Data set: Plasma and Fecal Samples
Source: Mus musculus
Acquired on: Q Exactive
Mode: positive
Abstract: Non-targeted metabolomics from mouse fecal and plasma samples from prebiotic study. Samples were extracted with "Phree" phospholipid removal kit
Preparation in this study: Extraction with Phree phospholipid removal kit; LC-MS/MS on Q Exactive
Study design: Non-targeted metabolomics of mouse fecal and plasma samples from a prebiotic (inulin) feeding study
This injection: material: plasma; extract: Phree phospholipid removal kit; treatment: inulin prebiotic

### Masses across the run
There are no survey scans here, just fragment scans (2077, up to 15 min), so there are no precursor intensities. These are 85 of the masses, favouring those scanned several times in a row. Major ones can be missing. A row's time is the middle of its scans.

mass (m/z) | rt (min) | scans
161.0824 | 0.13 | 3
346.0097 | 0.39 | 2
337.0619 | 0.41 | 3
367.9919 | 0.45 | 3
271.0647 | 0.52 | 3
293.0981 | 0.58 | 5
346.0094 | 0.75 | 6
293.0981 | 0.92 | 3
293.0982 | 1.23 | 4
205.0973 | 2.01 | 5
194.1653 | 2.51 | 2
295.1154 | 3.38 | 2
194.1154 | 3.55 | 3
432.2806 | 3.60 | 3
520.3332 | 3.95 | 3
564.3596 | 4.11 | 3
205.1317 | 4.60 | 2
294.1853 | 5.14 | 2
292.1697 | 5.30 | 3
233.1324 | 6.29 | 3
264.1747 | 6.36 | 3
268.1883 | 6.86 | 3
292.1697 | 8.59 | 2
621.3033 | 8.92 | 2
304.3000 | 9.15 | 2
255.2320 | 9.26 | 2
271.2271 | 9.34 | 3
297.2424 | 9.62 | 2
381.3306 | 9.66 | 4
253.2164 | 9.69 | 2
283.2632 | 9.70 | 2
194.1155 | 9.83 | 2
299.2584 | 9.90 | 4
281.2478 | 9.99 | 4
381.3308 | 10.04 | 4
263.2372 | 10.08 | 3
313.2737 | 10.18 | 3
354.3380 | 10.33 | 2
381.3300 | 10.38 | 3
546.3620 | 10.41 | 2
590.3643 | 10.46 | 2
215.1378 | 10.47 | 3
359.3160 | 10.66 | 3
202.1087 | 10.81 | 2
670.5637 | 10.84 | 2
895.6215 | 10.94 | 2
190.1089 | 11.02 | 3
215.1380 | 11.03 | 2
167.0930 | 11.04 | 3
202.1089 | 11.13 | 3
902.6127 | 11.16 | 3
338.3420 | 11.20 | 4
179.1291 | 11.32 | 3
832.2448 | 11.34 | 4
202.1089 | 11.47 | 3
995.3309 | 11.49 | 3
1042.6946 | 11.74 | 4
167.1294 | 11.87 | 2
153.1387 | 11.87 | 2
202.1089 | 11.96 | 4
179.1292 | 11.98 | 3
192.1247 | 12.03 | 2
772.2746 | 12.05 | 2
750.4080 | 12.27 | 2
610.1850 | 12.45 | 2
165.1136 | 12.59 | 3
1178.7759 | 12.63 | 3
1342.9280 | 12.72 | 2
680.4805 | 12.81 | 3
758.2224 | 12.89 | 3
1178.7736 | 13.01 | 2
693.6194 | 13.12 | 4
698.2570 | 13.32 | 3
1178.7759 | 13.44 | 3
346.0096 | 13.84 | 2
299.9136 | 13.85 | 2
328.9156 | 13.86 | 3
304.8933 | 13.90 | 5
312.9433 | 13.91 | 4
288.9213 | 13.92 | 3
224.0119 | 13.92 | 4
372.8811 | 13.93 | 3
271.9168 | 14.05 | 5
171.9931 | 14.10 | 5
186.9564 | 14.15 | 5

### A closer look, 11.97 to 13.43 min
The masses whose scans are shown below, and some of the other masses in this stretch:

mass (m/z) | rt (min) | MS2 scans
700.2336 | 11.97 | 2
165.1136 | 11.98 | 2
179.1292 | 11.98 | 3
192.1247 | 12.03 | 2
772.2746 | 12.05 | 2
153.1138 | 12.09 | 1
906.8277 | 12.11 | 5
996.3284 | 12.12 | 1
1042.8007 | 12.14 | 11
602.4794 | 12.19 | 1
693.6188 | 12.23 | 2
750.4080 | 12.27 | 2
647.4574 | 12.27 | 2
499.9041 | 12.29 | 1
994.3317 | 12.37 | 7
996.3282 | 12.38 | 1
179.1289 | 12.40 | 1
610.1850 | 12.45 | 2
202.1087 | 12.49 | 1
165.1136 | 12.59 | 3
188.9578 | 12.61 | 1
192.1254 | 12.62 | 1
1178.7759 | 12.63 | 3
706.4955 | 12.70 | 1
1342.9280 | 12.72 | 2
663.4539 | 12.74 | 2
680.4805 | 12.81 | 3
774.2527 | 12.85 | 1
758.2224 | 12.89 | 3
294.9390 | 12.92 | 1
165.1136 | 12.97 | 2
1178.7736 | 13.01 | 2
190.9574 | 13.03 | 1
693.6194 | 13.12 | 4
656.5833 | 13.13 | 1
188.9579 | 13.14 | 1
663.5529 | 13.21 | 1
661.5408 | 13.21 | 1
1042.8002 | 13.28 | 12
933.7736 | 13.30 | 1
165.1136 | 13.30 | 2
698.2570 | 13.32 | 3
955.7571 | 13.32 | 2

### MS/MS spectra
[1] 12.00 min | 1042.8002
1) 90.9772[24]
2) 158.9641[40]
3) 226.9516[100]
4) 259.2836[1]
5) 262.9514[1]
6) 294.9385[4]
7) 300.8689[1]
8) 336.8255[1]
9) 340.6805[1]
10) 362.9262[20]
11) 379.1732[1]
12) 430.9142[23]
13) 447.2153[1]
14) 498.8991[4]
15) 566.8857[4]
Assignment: Likely salt cluster ion. Estimated probability 0.90.

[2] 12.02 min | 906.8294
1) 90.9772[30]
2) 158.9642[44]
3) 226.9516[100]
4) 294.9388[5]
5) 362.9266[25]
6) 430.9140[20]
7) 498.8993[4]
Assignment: Likely salt cluster ion. This scan alone may not settle the call. Estimated probability 0.73.

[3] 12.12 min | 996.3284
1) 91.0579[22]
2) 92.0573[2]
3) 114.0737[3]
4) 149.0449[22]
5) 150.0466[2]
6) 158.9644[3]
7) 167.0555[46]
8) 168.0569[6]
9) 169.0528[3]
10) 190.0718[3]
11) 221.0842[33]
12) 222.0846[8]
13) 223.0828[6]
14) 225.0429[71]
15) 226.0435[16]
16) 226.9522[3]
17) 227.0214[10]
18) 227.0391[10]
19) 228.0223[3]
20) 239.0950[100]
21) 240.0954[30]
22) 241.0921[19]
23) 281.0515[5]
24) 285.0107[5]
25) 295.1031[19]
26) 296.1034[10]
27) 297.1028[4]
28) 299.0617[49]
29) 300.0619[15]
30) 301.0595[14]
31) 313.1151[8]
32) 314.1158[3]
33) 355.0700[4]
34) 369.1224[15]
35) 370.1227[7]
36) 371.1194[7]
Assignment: Likely siloxane background ion. Estimated probability 0.95.

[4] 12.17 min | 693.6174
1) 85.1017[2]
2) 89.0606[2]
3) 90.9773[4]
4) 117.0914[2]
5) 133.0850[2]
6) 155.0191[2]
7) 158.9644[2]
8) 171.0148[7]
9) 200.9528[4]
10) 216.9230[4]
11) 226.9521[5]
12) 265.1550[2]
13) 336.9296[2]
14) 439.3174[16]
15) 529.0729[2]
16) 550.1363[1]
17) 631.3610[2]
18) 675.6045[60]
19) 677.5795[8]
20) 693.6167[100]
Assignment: Likely inorganic or metal-containing ion. Estimated probability 0.80.

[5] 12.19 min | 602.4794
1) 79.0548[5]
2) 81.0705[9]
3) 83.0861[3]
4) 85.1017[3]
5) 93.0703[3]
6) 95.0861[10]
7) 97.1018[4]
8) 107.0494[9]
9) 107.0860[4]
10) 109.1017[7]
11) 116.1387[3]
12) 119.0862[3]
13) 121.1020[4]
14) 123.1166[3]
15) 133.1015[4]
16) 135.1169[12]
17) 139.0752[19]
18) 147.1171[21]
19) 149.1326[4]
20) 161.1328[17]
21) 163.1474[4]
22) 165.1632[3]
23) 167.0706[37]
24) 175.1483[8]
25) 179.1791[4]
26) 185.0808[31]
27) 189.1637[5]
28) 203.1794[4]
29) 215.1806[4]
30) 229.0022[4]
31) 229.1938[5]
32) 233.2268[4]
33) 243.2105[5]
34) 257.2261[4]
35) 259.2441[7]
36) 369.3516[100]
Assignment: Candidate ion formulas, none certain: C37H64NO5+, score 0.65. If right, neutral C37H60O5, [M+NH4]+. Under C37H64NO5+: peaks explained: 369.3516 C27H45+, 243.2105 C18H27+, 215.1806 C16H23+, 203.1794 C15H23+, 189.1637 C14H21+, 185.0808 C9H13O4+, 175.1483 C13H19+, 167.0706 C9H11O3+, 161.1328 C12H17+, 149.1326 C11H17+, 147.1171 C11H15+, 139.0752 C8H11O2+, 135.1169 C10H15+, 133.1015 C10H13+, 121.1020 C9H13+, 109.1017 C8H13+, 107.0494 C7H7O+, 95.0861 C7H11+, 81.0705 C6H9+, 79.0548 C6H7+. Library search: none. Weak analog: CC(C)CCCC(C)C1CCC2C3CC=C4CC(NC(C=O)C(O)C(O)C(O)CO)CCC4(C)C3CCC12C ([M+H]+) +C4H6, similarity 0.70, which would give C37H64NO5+.

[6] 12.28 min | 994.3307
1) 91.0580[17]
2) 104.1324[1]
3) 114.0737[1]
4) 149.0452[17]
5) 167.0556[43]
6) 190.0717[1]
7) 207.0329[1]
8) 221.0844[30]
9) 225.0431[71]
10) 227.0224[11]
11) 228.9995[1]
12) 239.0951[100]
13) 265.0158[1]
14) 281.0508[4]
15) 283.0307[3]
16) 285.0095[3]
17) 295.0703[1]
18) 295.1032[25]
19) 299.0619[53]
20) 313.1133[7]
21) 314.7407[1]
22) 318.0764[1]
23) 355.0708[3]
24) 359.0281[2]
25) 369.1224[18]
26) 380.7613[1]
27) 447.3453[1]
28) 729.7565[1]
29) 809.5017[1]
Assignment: Likely siloxane background ion. Estimated probability 0.95.

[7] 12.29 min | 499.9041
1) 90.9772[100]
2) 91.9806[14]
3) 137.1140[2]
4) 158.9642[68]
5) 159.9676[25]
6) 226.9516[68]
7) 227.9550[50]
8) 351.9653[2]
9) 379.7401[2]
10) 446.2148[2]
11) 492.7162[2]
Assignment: Likely inorganic or metal-containing ion. Estimated probability 0.80.

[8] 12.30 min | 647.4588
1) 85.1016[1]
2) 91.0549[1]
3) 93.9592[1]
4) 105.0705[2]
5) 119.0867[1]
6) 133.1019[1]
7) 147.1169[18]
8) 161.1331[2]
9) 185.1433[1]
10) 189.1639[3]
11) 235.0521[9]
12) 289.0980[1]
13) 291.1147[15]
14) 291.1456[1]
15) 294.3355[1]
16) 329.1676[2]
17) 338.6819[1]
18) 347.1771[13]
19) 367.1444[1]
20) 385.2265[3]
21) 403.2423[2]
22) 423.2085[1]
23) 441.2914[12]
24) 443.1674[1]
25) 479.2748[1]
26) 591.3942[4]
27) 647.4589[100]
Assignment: Tentatively Irgafos 168, CC(C)(C)c1ccc(OP(Oc2ccc(C(C)(C)C)cc2C(C)(C)C)Oc2ccc(C(C)(C)C)cc2C(C)(C)C)c(C(C)(C)C)c1 (C42H63O3P, [M+H]+). Estimated probability 0.61. Likely class: Benzene and substituted derivatives.
Peak formulas, by exact mass: m/z 647.4589 C42H64O3P+ (precursor); m/z 423.2085 C26H32O3P+; m/z 347.1771 C20H28O3P+; m/z 291.1147 C16H20O3P+; m/z 235.0521 C12H12O3P+; m/z 189.1639 C14H21+; m/z 161.1331 C12H17+; m/z 147.1169 C11H15+; m/z 133.1019 C10H13+; m/z 105.0705 C8H9+; m/z 91.0549 C7H7+
Candidates for C42H63O3P [M+H]+, with the chance of each: 0.61 Irgafos 168, CC(C)(C)c1ccc(OP(Oc2ccc(C(C)(C)C)cc2C(C)(C)C)Oc2ccc(C(C)(C)C)cc2C(C)(C)C)c(C(C)(C)C)c1; 0.04 tris(3,5-ditert-butylphenyl) phosphite, CC(C)(C)c1cc(OP(Oc2cc(C(C)(C)C)cc(C(C)(C)C)c2)Oc2cc(C(C)(C)C)cc(C(C)(C)C)c2)cc(C(C)(C)C)c1; 0.35 none of these

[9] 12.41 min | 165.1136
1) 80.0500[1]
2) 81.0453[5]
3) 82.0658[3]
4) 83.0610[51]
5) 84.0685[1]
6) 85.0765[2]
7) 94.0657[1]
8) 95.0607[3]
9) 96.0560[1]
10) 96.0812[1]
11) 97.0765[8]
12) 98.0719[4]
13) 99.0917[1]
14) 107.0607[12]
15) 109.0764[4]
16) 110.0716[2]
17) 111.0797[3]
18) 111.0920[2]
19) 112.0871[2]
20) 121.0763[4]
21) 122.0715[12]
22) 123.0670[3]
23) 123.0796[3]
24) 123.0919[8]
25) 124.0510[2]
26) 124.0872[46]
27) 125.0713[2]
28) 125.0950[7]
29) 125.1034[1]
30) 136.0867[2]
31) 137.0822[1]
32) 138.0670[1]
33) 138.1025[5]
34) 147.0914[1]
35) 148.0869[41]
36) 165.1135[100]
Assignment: Ion formula C8H13N4+; adduct and structure open. Estimated probability 1.00.
Peak formulas, by exact mass: m/z 165.1135 C8H13N4+ (precursor); m/z 148.0869 C8H10N3+ (NH3 lost); m/z 138.1025 C7H12N3+ (HCN lost); m/z 124.0872 C6H10N3+ (C2H3N lost); m/z 123.0919 C7H11N2+ (CH2N2 lost); m/z 123.0670 C5H7N4+ (C3H6 lost); m/z 122.0715 C6H8N3+ (C2H5N lost); m/z 121.0763 C7H9N2+ (CH4N2 lost); m/z 111.0920 C6H11N2+ (C2H2N2 lost); m/z 110.0716 C5H8N3+ (C3H5N lost); m/z 109.0764 C6H9N2+ (C2H4N2 lost); m/z 107.0607 C6H7N2+ (C2H6N2 lost); m/z 98.0719 C4H8N3+ (C4H5N lost); m/z 97.0765 C5H9N2+ (C3H4N2 lost); m/z 95.0607 C5H7N2+ (C3H6N2 lost); m/z 83.0610 C4H7N2+ (C4H6N2 lost); m/z 82.0658 C5H8N+ (C3H5N3 lost); m/z 81.0453 C4H5N2+ (C4H8N2 lost)

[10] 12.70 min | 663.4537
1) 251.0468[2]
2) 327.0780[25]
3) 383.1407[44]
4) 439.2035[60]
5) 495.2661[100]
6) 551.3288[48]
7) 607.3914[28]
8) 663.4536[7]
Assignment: Putatively Tris(2,4-di-tert-butylphenyl)phosphate (C42H63O4P, [M+H]+): CC(C)(C)c1ccc(OP(=O)(Oc2ccc(C(C)(C)C)cc2C(C)(C)C)Oc2ccc(C(C)(C)C)cc2C(C)(C)C)c(C(C)(C)C)c1. Compound class: Organic acids and derivatives / Organic phosphoric acids and derivatives.
Peak formulas, by exact mass: m/z 663.4536 C42H64O4P+ (precursor); m/z 607.3914 C38H56O4P+ (C4H8 lost); m/z 551.3288 C34H48O4P+ (C8H16 lost); m/z 495.2661 C30H40O4P+ (C12H24 lost); m/z 439.2035 C26H32O4P+; m/z 383.1407 C22H24O4P+

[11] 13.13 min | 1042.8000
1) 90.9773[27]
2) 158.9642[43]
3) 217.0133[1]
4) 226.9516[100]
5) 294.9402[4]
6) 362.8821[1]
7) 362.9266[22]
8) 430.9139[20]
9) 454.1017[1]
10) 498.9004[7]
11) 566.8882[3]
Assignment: Likely salt cluster ion. Estimated probability 0.90.

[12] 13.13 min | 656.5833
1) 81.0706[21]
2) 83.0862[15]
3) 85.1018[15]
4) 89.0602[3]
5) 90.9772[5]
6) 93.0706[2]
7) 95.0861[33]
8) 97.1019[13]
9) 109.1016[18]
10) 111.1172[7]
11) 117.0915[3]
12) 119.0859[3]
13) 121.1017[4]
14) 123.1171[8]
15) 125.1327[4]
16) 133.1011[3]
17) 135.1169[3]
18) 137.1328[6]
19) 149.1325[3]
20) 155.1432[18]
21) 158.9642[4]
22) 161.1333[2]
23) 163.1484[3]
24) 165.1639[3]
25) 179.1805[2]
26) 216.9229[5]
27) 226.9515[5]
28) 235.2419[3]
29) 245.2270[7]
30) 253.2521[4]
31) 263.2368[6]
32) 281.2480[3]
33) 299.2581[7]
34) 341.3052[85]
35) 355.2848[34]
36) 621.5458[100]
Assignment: Best ion formula, uncertain: C39H78NO6+.
Peak formulas, by exact mass: m/z 621.5458 C39H73O5+ (H2O + NH3 lost); m/z 355.2848 C21H39O4+; m/z 341.3052 C21H41O3+; m/z 299.2581 C18H35O3+; m/z 263.2368 C18H31O+; m/z 245.2270 C18H29+; m/z 155.1432 C10H19O+; m/z 137.1328 C10H17+; m/z 125.1327 C9H17+; m/z 123.1171 C9H15+; m/z 121.1017 C9H13+; m/z 111.1172 C8H15+; m/z 109.1016 C8H13+; m/z 97.1019 C7H13+; m/z 95.0861 C7H11+; m/z 85.1018 C6H13+; m/z 83.0862 C6H11+; m/z 81.0706 C6H9+

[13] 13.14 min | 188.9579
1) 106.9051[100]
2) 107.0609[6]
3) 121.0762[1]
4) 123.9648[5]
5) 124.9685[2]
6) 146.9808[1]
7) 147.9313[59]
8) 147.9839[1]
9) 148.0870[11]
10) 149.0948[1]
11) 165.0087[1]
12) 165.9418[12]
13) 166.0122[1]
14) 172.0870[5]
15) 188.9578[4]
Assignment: No confident formula. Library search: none.

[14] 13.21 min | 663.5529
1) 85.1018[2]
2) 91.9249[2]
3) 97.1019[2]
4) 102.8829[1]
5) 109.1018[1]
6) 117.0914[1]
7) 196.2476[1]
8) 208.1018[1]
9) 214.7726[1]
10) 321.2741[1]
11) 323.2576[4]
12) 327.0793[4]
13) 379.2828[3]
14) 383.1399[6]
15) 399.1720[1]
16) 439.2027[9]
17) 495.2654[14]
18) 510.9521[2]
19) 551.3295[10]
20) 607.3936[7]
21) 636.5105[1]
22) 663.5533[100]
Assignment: Small ions: 117.0914 C6H13O2+, 109.1018 C8H13+, 97.1019 C7H13+, 85.1018 C6H13+. No confident formula. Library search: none.

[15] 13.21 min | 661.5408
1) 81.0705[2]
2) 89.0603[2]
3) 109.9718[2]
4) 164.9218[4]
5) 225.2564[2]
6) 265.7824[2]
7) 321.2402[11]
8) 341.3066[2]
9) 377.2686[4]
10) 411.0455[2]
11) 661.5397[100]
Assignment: Small ions: 89.0603 C4H9O2+, 81.0705 C6H9+. Commonly read as 89.0603 (polyethylene glycol unit), though other structures fit. No confident formula. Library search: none.

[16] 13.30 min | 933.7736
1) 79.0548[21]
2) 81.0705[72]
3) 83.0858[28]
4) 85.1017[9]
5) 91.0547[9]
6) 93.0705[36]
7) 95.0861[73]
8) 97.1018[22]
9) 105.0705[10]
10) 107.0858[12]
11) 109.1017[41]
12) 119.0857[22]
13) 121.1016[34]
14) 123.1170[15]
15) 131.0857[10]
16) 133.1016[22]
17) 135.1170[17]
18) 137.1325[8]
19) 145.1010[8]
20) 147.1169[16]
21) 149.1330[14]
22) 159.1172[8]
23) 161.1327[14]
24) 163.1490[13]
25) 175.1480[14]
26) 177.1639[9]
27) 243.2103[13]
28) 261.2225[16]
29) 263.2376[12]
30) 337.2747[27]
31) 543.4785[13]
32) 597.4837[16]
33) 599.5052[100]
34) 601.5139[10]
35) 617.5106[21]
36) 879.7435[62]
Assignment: Best ion formula, uncertain: C57H105O9+. Estimated probability 0.69.
Peak formulas, by exact mass: m/z 879.7435 C57H99O6+ (3 H2O lost); m/z 599.5052 C39H67O4+; m/z 543.4785 C36H63O3+; m/z 337.2747 C21H37O3+; m/z 263.2376 C18H31O+; m/z 261.2225 C18H29O+; m/z 177.1639 C13H21+; m/z 175.1480 C13H19+; m/z 163.1490 C12H19+; m/z 161.1327 C12H17+; m/z 159.1172 C12H15+; m/z 149.1330 C11H17+; m/z 147.1169 C11H15+; m/z 145.1010 C11H13+; m/z 137.1325 C10H17+; m/z 135.1170 C10H15+; m/z 133.1016 C10H13+; m/z 131.0857 C10H11+; m/z 123.1170 C9H15+; m/z 121.1016 C9H13+; m/z 119.0857 C9H11+; m/z 109.1017 C8H13+; m/z 107.0858 C8H11+; m/z 105.0705 C8H9+; m/z 97.1018 C7H13+; m/z 95.0861 C7H11+; m/z 93.0705 C7H9+; m/z 91.0547 C7H7+; m/z 85.1017 C6H13+; m/z 83.0858 C6H11+; m/z 81.0705 C6H9+; m/z 79.0548 C6H7+

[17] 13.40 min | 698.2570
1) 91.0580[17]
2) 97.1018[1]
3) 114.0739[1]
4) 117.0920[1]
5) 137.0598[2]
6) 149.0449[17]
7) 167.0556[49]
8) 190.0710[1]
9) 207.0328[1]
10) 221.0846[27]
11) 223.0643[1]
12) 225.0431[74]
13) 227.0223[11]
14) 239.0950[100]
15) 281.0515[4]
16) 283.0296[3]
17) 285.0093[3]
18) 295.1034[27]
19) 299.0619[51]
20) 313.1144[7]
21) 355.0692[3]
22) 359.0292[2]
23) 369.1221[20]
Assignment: Likely siloxane background ion. Estimated probability 0.95.

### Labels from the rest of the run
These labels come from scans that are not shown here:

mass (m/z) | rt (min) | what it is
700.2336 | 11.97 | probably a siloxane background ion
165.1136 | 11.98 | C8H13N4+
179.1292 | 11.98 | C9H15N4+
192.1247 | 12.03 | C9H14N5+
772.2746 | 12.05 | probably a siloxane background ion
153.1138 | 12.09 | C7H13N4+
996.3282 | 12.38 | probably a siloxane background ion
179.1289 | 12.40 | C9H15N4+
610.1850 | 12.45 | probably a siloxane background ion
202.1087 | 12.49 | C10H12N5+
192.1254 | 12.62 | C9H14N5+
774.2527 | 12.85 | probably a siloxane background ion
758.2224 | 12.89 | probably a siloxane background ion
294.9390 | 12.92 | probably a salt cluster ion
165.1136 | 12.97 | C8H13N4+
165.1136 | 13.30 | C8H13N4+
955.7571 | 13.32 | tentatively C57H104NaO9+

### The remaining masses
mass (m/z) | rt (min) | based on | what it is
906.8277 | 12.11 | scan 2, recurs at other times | probably a salt cluster ion (perhaps background, or a peak's tail)
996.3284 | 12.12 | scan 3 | probably a siloxane background ion
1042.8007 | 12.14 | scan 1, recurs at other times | probably a salt cluster ion (perhaps background, or a peak's tail)
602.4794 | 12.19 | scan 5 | unlabelled
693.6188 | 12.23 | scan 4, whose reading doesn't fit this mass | unlabelled
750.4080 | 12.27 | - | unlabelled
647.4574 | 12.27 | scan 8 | tentatively Irgafos 168, C42H63O3P [M+H]+, usually a lab contaminant
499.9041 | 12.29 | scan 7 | probably an inorganic or metal-containing ion
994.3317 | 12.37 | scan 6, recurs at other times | probably a siloxane background ion (perhaps background, or a peak's tail)
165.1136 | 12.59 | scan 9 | C8H13N4+
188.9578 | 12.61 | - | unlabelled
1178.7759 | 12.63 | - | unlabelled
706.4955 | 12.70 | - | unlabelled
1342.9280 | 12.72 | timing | probably [2M+NH4]+ of the molecule that gives 663.4539 (putatively Tris(2,4-di-tert-butylphenyl)phosphate), usually a lab contaminant
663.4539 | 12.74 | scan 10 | putatively Tris(2,4-di-tert-butylphenyl)phosphate, C42H63O4P [M+H]+, usually a lab contaminant
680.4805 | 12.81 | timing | probably [M+NH4]+ of the molecule that gives 663.4539 (putatively Tris(2,4-di-tert-butylphenyl)phosphate), usually a lab contaminant
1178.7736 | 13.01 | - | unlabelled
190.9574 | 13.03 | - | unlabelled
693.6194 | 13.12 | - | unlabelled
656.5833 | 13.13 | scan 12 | tentatively C39H78NO6+
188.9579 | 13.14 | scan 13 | unlabelled
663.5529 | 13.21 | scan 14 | unlabelled
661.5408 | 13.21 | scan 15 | unlabelled
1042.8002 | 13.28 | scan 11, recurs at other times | probably a salt cluster ion (perhaps background, or a peak's tail)
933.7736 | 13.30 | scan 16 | tentatively C57H105O9+
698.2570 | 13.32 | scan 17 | probably a siloxane background ion

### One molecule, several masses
- At 12.74 min, 3 masses probably come from one molecule, putatively Tris(2,4-di-tert-butylphenyl)phosphate (C42H63O4P), usually a lab contaminant: 663.4539 [M+H]+, 680.4805 [M+NH4]+ and 1342.9280 [2M+NH4]+.